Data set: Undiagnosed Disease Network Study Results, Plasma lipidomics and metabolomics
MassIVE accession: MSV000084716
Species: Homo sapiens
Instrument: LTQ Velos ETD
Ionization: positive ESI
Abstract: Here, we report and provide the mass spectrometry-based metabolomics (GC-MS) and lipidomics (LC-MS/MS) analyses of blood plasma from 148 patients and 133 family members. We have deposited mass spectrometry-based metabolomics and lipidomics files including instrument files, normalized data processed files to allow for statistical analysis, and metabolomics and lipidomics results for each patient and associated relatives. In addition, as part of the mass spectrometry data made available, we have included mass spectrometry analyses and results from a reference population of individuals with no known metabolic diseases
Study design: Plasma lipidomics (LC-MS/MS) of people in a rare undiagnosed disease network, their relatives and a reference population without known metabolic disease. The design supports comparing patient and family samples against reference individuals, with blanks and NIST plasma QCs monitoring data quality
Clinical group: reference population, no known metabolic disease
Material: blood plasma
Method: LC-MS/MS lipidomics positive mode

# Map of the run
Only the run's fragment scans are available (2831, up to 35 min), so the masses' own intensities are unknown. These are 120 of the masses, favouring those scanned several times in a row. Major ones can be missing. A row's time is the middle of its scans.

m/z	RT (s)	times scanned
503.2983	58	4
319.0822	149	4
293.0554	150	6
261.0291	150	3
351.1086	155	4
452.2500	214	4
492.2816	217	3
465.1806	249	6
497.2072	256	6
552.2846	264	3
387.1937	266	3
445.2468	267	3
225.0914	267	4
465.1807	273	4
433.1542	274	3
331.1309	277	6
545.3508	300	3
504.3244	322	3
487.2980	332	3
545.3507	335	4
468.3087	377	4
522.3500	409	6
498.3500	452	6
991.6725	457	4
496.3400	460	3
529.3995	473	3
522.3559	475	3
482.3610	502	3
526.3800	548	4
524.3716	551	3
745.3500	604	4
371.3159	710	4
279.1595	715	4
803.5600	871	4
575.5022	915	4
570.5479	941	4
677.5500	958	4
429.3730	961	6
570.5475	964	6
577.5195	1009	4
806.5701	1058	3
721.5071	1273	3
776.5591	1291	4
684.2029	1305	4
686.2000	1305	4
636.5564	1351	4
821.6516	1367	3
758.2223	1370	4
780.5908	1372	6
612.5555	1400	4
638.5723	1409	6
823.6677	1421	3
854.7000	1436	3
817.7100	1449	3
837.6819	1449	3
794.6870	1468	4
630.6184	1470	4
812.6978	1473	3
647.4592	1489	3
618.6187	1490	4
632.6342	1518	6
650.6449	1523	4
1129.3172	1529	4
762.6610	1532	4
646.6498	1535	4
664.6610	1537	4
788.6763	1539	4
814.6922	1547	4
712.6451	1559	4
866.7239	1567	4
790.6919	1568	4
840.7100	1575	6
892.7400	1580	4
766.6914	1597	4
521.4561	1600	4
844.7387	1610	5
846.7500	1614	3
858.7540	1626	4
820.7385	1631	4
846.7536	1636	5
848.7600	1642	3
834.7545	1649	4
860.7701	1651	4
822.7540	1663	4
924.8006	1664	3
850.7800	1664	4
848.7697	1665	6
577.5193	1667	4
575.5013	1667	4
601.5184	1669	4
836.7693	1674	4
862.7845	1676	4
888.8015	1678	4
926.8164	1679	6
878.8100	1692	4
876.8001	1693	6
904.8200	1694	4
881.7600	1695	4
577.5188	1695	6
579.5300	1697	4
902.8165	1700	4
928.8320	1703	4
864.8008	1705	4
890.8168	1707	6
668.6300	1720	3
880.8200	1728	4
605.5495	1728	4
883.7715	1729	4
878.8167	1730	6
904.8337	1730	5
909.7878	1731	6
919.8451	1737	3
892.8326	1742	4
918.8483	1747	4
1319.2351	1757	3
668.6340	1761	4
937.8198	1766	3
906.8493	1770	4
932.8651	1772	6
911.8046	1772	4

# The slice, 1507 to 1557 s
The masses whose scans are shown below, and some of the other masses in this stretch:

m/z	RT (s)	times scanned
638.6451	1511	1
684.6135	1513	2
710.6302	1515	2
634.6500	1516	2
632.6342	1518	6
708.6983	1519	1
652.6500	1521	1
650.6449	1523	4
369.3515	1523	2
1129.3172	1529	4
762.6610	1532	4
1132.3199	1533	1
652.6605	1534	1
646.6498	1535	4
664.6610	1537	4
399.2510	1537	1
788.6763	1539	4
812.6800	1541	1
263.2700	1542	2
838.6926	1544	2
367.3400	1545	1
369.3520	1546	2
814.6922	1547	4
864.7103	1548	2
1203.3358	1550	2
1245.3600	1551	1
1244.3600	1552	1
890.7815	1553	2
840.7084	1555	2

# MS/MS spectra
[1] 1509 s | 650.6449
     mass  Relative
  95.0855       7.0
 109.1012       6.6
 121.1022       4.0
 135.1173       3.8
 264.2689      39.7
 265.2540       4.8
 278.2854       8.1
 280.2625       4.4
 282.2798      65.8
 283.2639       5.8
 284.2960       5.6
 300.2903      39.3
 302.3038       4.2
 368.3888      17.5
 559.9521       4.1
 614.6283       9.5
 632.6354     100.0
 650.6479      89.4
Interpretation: Fragments are those of a ceramide. Mass fits Cer 18:1;O2/24:0, C42H83NO3, as [M+H]+. Double-bond positions are not determined.
Peak assignments:
- 95.0855 C7H11+
- 109.1012 C8H13+
- 264.2689 C18H34N+
- 265.2540 C18H33O+
- 278.2854 C19H36N+
- 280.2625 C18H34NO+
- 282.2798 C18H36NO+
- 283.2639 C18H35O2+
- 284.2960 C18H38NO+
- 300.2903 C18H38NO2+
- 368.3888 C24H50NO+
- 632.6354 C42H82NO2+
- 650.6479 C42H84NO3+ precursor

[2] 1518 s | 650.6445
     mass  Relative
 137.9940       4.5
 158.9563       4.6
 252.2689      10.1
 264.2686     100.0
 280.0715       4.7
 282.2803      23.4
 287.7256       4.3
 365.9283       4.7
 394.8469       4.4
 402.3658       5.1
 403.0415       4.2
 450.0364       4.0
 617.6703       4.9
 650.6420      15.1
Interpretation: Level 3: Cer 18:1;O2/24:0 | C42H83NO3 | [M+H]+.
Peak assignments:
- 252.2689 C17H34N+
- 264.2686 C18H34N+
- 282.2803 C18H36NO+
- 650.6420 C42H84NO3+ precursor

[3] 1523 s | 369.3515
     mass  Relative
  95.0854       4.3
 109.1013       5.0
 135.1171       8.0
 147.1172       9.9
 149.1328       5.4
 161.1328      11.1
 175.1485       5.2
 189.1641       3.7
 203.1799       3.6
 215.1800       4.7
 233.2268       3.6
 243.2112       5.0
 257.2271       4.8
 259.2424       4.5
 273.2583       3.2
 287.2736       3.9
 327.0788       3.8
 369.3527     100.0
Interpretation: The ion is C27H45+. Class: Steroids and steroid derivatives.
Peak assignments:
- 95.0854 C7H11+
- 109.1013 C8H13+
- 135.1171 C10H15+
- 147.1172 C11H15+
- 149.1328 C11H17+
- 161.1328 C12H17+
- 175.1485 C13H19+
- 189.1641 C14H21+
- 203.1799 C15H23+
- 215.1800 C16H23+
- 233.2268 C17H29+
- 243.2112 C18H27+
- 257.2271 C19H29+
- 259.2424 C19H31+
- 273.2583 C20H33+
- 287.2736 C21H35+
- 369.3527 C27H45+ precursor

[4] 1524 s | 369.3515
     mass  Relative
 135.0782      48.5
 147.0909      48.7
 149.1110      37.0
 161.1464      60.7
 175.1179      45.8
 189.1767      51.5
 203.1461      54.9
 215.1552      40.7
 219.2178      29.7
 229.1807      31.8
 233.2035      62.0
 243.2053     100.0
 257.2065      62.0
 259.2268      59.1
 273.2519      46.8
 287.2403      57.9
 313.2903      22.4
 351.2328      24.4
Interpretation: Tentative composition C27H45+. A better scan would help confirm this. Much of the strong signal is not assigned to this ion.

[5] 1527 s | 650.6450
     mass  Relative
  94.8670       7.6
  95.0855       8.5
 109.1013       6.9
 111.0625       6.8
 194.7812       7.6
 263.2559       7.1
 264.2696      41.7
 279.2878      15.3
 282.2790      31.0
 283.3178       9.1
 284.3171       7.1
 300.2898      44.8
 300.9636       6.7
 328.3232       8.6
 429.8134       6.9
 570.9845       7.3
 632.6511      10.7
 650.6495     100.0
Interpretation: Cer 18:1;O2/24:0, C42H83NO3, [M+H]+; ceramide by its class-specific fragments.
Peak assignments:
- 95.0855 C7H11+
- 109.1013 C8H13+
- 264.2696 C18H34N+
- 282.2790 C18H36NO+
- 300.2898 C18H38NO2+
- 650.6495 C42H84NO3+ precursor

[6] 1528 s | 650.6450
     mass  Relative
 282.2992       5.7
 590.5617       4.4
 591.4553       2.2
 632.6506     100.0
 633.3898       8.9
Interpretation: The ion is C42H84NO3+. A better scan would help confirm this. Much of the strong signal is not assigned to this ion.

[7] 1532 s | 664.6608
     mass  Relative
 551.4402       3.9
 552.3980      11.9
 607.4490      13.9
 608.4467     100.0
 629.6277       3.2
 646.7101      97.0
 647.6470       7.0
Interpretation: Tentative composition C43H86NO3+. A better scan would help confirm this. Much of the strong signal is not assigned to this ion.

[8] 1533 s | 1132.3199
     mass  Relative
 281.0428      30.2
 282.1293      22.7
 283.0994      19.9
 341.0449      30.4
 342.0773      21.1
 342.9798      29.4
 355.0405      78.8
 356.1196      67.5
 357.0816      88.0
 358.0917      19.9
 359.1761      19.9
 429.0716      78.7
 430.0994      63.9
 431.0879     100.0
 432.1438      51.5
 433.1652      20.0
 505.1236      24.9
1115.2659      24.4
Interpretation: Likely siloxane background ion. A better scan would help confirm this.

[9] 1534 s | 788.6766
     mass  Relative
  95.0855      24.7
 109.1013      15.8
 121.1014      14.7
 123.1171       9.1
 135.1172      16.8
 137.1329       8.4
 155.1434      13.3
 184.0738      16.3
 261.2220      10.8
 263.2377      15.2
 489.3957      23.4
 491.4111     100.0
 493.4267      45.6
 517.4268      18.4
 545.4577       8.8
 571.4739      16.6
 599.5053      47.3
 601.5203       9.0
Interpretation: triacylglycerol; TG 46:4; C49H86O6; [M+NH4]+.
Peak assignments:
- 95.0855 C7H11+
- 109.1013 C8H13+
- 121.1014 C9H13+
- 123.1171 C9H15+
- 135.1172 C10H15+
- 137.1329 C10H17+
- 155.1434 C10H19O+
- 261.2220 C18H29O+
- 263.2377 C18H31O+
- 489.3957 C31H53O4+
- 491.4111 C31H55O4+
- 493.4267 C31H57O4+
- 517.4268 C33H57O4+
- 545.4577 C35H61O4+
- 571.4739 C37H63O4+
- 599.5053 C39H67O4+
- 601.5203 C39H69O4+

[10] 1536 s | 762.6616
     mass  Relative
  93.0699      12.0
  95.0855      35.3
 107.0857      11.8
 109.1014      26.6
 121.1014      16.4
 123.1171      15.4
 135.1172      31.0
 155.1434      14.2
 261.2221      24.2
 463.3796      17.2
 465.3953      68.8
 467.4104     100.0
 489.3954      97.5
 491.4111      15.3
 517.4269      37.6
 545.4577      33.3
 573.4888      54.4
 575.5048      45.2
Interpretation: triacylglycerol; TG 44:3; C47H84O6; [M+NH4]+.
Peak assignments:
- 93.0699 C7H9+
- 95.0855 C7H11+
- 107.0857 C8H11+
- 109.1014 C8H13+
- 121.1014 C9H13+
- 123.1171 C9H15+
- 135.1172 C10H15+
- 155.1434 C10H19O+
- 261.2221 C18H29O+
- 463.3796 C29H51O4+
- 465.3953 C29H53O4+
- 467.4104 C29H55O4+
- 489.3954 C31H53O4+
- 491.4111 C31H55O4+
- 517.4269 C33H57O4+
- 545.4577 C35H61O4+
- 573.4888 C37H65O4+
- 575.5048 C37H67O4+

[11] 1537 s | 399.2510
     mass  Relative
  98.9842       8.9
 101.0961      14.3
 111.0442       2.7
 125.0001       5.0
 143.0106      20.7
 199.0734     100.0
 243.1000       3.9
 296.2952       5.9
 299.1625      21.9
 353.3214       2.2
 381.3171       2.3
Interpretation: [M+H]+ of C18H39O7P. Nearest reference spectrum Tri(butoxyethyl)phosphate, CCCCOCCOP(=O)(OCCOCCCC)OCCOCCCC; the fit is partial, so an isomer is as likely. (Organic phosphoric acids and derivatives).
Peak assignments:
- 98.9842 H4O4P+
- 101.0961 C6H13O+
- 125.0001 C2H6O4P+
- 143.0106 C2H8O5P+
- 199.0734 C6H16O5P+
- 243.1000 C8H20O6P+
- 299.1625 C12H28O6P+

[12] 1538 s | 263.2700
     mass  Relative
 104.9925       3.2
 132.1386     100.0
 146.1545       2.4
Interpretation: Tentative composition C14H35N2O2+.
Peak assignments:
- 132.1386 C7H18NO+

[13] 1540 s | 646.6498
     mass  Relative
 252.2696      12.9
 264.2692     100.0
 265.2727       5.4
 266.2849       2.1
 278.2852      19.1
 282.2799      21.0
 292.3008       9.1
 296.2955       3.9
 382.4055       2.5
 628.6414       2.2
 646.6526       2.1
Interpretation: Cer 18:1;O2/25:0, C43H85NO3, [M+H-H2O]+; ceramide by its class-specific fragments.
Peak assignments:
- 252.2696 C17H34N+
- 264.2692 C18H34N+
- 278.2852 C19H36N+
- 282.2799 C18H36NO+
- 292.3008 C20H38N+
- 646.6526 C43H84NO2+ precursor

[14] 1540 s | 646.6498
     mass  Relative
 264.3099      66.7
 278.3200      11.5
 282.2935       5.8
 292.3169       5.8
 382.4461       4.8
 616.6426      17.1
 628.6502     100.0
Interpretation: The ion is C43H84NO2+. A better scan would help confirm this. Much of the strong signal is not assigned to this ion.

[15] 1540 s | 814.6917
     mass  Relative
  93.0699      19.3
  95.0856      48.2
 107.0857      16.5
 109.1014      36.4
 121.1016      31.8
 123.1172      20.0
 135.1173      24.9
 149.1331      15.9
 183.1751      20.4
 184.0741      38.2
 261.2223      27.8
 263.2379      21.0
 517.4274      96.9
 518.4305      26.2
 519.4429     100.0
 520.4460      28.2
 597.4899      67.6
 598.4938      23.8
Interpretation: Lipid: TG 48:5 (C51H88O6, [M+NH4]+).
Peak assignments:
- 93.0699 C7H9+
- 95.0856 C7H11+
- 107.0857 C8H11+
- 109.1014 C8H13+
- 121.1016 C9H13+
- 123.1172 C9H15+
- 135.1173 C10H15+
- 149.1331 C11H17+
- 183.1751 C12H23O+
- 261.2223 C18H29O+
- 263.2379 C18H31O+
- 517.4274 C33H57O4+
- 519.4429 C33H59O4+
- 597.4899 C39H65O4+

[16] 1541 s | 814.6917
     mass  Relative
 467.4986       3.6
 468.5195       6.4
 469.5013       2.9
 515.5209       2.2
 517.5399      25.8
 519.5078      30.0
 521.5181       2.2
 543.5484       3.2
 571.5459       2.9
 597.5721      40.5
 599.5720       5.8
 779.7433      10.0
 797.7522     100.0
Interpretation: The ion is C51H92NO6+. A better scan would help confirm this. Much of the strong signal is not assigned to this ion.

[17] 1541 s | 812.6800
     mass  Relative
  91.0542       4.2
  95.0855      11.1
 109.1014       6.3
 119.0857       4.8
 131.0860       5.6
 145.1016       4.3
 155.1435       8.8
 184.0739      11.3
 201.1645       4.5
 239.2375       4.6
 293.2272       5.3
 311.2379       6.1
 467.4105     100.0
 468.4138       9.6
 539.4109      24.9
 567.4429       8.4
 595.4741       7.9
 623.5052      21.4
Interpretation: Level 3: TG 48:6 | C51H86O6 | [M+NH4]+.
Peak assignments:
- 91.0542 C7H7+
- 95.0855 C7H11+
- 109.1014 C8H13+
- 119.0857 C9H11+
- 131.0860 C10H11+
- 145.1016 C11H13+
- 155.1435 C10H19O+
- 201.1645 C15H21+
- 239.2375 C16H31O+
- 293.2272 C22H29+
- 311.2379 C22H31O+
- 467.4105 C29H55O4+
- 539.4109 C35H55O4+
- 567.4429 C37H59O4+
- 595.4741 C39H63O4+
- 623.5052 C41H67O4+

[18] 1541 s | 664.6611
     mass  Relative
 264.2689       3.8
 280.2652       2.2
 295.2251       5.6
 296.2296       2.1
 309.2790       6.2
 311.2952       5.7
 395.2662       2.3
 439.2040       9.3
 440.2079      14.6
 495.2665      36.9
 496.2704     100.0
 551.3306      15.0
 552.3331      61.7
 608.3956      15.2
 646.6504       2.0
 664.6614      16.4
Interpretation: Tentative composition C43H86NO3+. Much of the strong signal is not assigned to this ion.

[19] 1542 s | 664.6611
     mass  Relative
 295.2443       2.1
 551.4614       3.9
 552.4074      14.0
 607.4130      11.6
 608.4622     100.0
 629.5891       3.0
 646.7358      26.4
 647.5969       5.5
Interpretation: Tentative composition C43H86NO3+. A better scan would help confirm this. Much of the strong signal is not assigned to this ion.

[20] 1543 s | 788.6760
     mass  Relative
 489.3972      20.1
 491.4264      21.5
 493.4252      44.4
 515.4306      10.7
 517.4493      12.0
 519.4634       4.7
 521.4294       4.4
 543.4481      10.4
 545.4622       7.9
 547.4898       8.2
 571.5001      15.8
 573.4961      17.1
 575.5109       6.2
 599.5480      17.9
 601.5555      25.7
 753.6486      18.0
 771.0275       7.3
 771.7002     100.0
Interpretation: Tentative composition C49H90NO6+.

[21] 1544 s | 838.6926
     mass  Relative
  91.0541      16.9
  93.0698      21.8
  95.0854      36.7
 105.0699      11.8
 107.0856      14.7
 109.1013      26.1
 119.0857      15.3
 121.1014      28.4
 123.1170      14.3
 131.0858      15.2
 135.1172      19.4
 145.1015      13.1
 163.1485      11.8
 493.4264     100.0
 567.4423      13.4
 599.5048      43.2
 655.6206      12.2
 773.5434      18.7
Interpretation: triacylglycerol; TG 50:7; C53H88O6; [M+NH4]+.
Peak assignments:
- 91.0541 C7H7+
- 93.0698 C7H9+
- 95.0854 C7H11+
- 105.0699 C8H9+
- 107.0856 C8H11+
- 109.1013 C8H13+
- 119.0857 C9H11+
- 121.1014 C9H13+
- 123.1170 C9H15+
- 131.0858 C10H11+
- 135.1172 C10H15+
- 145.1015 C11H13+
- 163.1485 C12H19+
- 493.4264 C31H57O4+
- 567.4423 C37H59O4+
- 599.5048 C39H67O4+
- 655.6206 C48H79+

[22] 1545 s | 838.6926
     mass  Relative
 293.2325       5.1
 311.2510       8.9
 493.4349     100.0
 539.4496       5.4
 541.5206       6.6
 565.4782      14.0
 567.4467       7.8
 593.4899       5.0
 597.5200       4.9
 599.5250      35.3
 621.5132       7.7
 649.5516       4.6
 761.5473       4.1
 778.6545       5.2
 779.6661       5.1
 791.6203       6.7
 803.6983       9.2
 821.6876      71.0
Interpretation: Tentative composition C53H92NO6+.

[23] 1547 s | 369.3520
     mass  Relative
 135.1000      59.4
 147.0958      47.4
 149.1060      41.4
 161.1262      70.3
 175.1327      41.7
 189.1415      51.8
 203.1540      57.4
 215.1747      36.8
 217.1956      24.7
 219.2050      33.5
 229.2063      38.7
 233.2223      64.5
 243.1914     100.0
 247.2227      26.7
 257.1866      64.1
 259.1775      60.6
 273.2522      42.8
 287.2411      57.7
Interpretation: Tentative composition C27H45+. A better scan would help confirm this. Much of the strong signal is not assigned to this ion.

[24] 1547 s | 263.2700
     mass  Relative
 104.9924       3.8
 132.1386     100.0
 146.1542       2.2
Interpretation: Tentative composition C14H35N2O2+.
Peak assignments:
- 132.1386 C7H18NO+

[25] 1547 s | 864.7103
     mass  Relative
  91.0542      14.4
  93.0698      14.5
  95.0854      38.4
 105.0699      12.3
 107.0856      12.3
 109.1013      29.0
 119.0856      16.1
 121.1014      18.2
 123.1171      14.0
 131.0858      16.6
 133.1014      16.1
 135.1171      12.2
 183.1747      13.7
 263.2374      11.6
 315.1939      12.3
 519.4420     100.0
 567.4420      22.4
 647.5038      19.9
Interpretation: Level 3: TG 52:8 | C55H90O6 | [M+NH4]+.
Peak assignments:
- 91.0542 C7H7+
- 93.0698 C7H9+
- 95.0854 C7H11+
- 105.0699 C8H9+
- 107.0856 C8H11+
- 109.1013 C8H13+
- 119.0856 C9H11+
- 121.1014 C9H13+
- 123.1171 C9H15+
- 131.0858 C10H11+
- 133.1014 C10H13+
- 135.1171 C10H15+
- 183.1747 C12H23O+
- 263.2374 C18H31O+
- 519.4420 C33H59O4+
- 567.4420 C37H59O4+
- 647.5038 C43H67O4+

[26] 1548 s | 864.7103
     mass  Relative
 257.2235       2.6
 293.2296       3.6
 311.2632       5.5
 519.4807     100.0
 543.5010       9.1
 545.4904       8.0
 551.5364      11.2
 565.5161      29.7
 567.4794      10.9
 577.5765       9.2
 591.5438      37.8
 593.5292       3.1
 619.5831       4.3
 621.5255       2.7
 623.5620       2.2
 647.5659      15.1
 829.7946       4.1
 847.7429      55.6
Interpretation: Tentative composition C55H94NO6+. A better scan would help confirm this.

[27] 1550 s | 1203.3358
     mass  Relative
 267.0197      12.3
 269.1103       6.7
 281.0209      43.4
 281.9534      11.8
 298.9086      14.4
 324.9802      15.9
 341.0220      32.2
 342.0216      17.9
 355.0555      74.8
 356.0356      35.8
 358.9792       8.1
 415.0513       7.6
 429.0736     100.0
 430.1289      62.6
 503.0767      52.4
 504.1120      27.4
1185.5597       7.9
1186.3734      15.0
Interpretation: Likely siloxane background ion. A better scan would help confirm this.

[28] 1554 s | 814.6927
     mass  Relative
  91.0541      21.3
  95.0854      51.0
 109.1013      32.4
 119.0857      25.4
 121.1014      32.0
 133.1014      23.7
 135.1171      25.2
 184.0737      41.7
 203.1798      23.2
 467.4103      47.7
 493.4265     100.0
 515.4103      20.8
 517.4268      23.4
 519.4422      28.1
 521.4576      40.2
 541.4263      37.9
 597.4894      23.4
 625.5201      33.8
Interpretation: triacylglycerol; TG 48:5; C51H88O6; [M+NH4]+.
Peak assignments:
- 91.0541 C7H7+
- 95.0854 C7H11+
- 109.1013 C8H13+
- 119.0857 C9H11+
- 121.1014 C9H13+
- 133.1014 C10H13+
- 135.1171 C10H15+
- 203.1798 C15H23+
- 467.4103 C29H55O4+
- 493.4265 C31H57O4+
- 515.4103 C33H55O4+
- 517.4268 C33H57O4+
- 519.4422 C33H59O4+
- 521.4576 C33H61O4+
- 541.4263 C35H57O4+
- 597.4894 C39H65O4+
- 625.5201 C41H69O4+

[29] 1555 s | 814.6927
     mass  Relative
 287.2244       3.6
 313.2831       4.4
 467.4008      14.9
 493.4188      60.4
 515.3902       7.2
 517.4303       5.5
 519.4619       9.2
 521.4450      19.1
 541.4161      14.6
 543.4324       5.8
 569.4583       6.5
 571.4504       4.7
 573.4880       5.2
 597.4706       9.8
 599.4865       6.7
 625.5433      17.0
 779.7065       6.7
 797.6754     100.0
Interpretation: Tentative composition C51H92NO6+.

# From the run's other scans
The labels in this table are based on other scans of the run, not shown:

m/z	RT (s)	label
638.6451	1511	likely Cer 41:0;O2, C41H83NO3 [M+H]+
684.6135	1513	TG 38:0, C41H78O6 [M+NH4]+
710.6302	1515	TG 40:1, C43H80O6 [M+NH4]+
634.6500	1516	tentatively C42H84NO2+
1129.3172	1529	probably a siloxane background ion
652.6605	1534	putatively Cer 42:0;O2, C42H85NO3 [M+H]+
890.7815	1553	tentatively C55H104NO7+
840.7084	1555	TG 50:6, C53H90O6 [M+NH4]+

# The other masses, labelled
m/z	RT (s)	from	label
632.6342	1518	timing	probably [M+H-H2O]+ of the molecule that gives 650.6449 (Cer 18:1;O2/24:0)
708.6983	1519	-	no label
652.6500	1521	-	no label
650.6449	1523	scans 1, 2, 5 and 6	Cer 18:1;O2/24:0, C42H83NO3 [M+H]+
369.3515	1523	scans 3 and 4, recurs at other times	C27H45+ (perhaps background, or a peak's tail)
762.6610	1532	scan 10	TG 44:3, C47H84O6 [M+NH4]+
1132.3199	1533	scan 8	probably a siloxane background ion
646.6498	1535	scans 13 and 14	Cer 18:1;O2/25:0, C43H85NO3 [M+H-H2O]+
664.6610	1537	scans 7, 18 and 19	tentatively C43H86NO3+ (the spectrum may be mixed)
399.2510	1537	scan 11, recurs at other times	tentatively Tri(butoxyethyl)phosphate or an isomer, C18H39O7P [M+H]+, usually a lab contaminant (perhaps background, or a peak's tail)
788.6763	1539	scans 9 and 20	TG 46:4, C49H86O6 [M+NH4]+
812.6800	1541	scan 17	TG 48:6, C51H86O6 [M+NH4]+
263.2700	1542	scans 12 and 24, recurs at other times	tentatively C14H35N2O2+ (perhaps background, or a peak's tail)
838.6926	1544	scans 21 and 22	TG 50:7, C53H88O6 [M+NH4]+
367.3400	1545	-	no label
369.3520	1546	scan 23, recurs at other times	tentatively C27H45+ (the spectrum may be mixed) (perhaps background, or a peak's tail)
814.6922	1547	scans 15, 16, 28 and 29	TG 48:5, C51H88O6 [M+NH4]+
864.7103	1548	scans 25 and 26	TG 52:8, C55H90O6 [M+NH4]+
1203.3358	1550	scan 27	probably a siloxane background ion
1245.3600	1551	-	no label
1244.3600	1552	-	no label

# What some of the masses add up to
- At 1523 s, 2 masses probably come from one molecule, Cer 18:1;O2/24:0 (C42H83NO3): 650.6449 [M+H]+ and 632.6342 [M+H-H2O]+.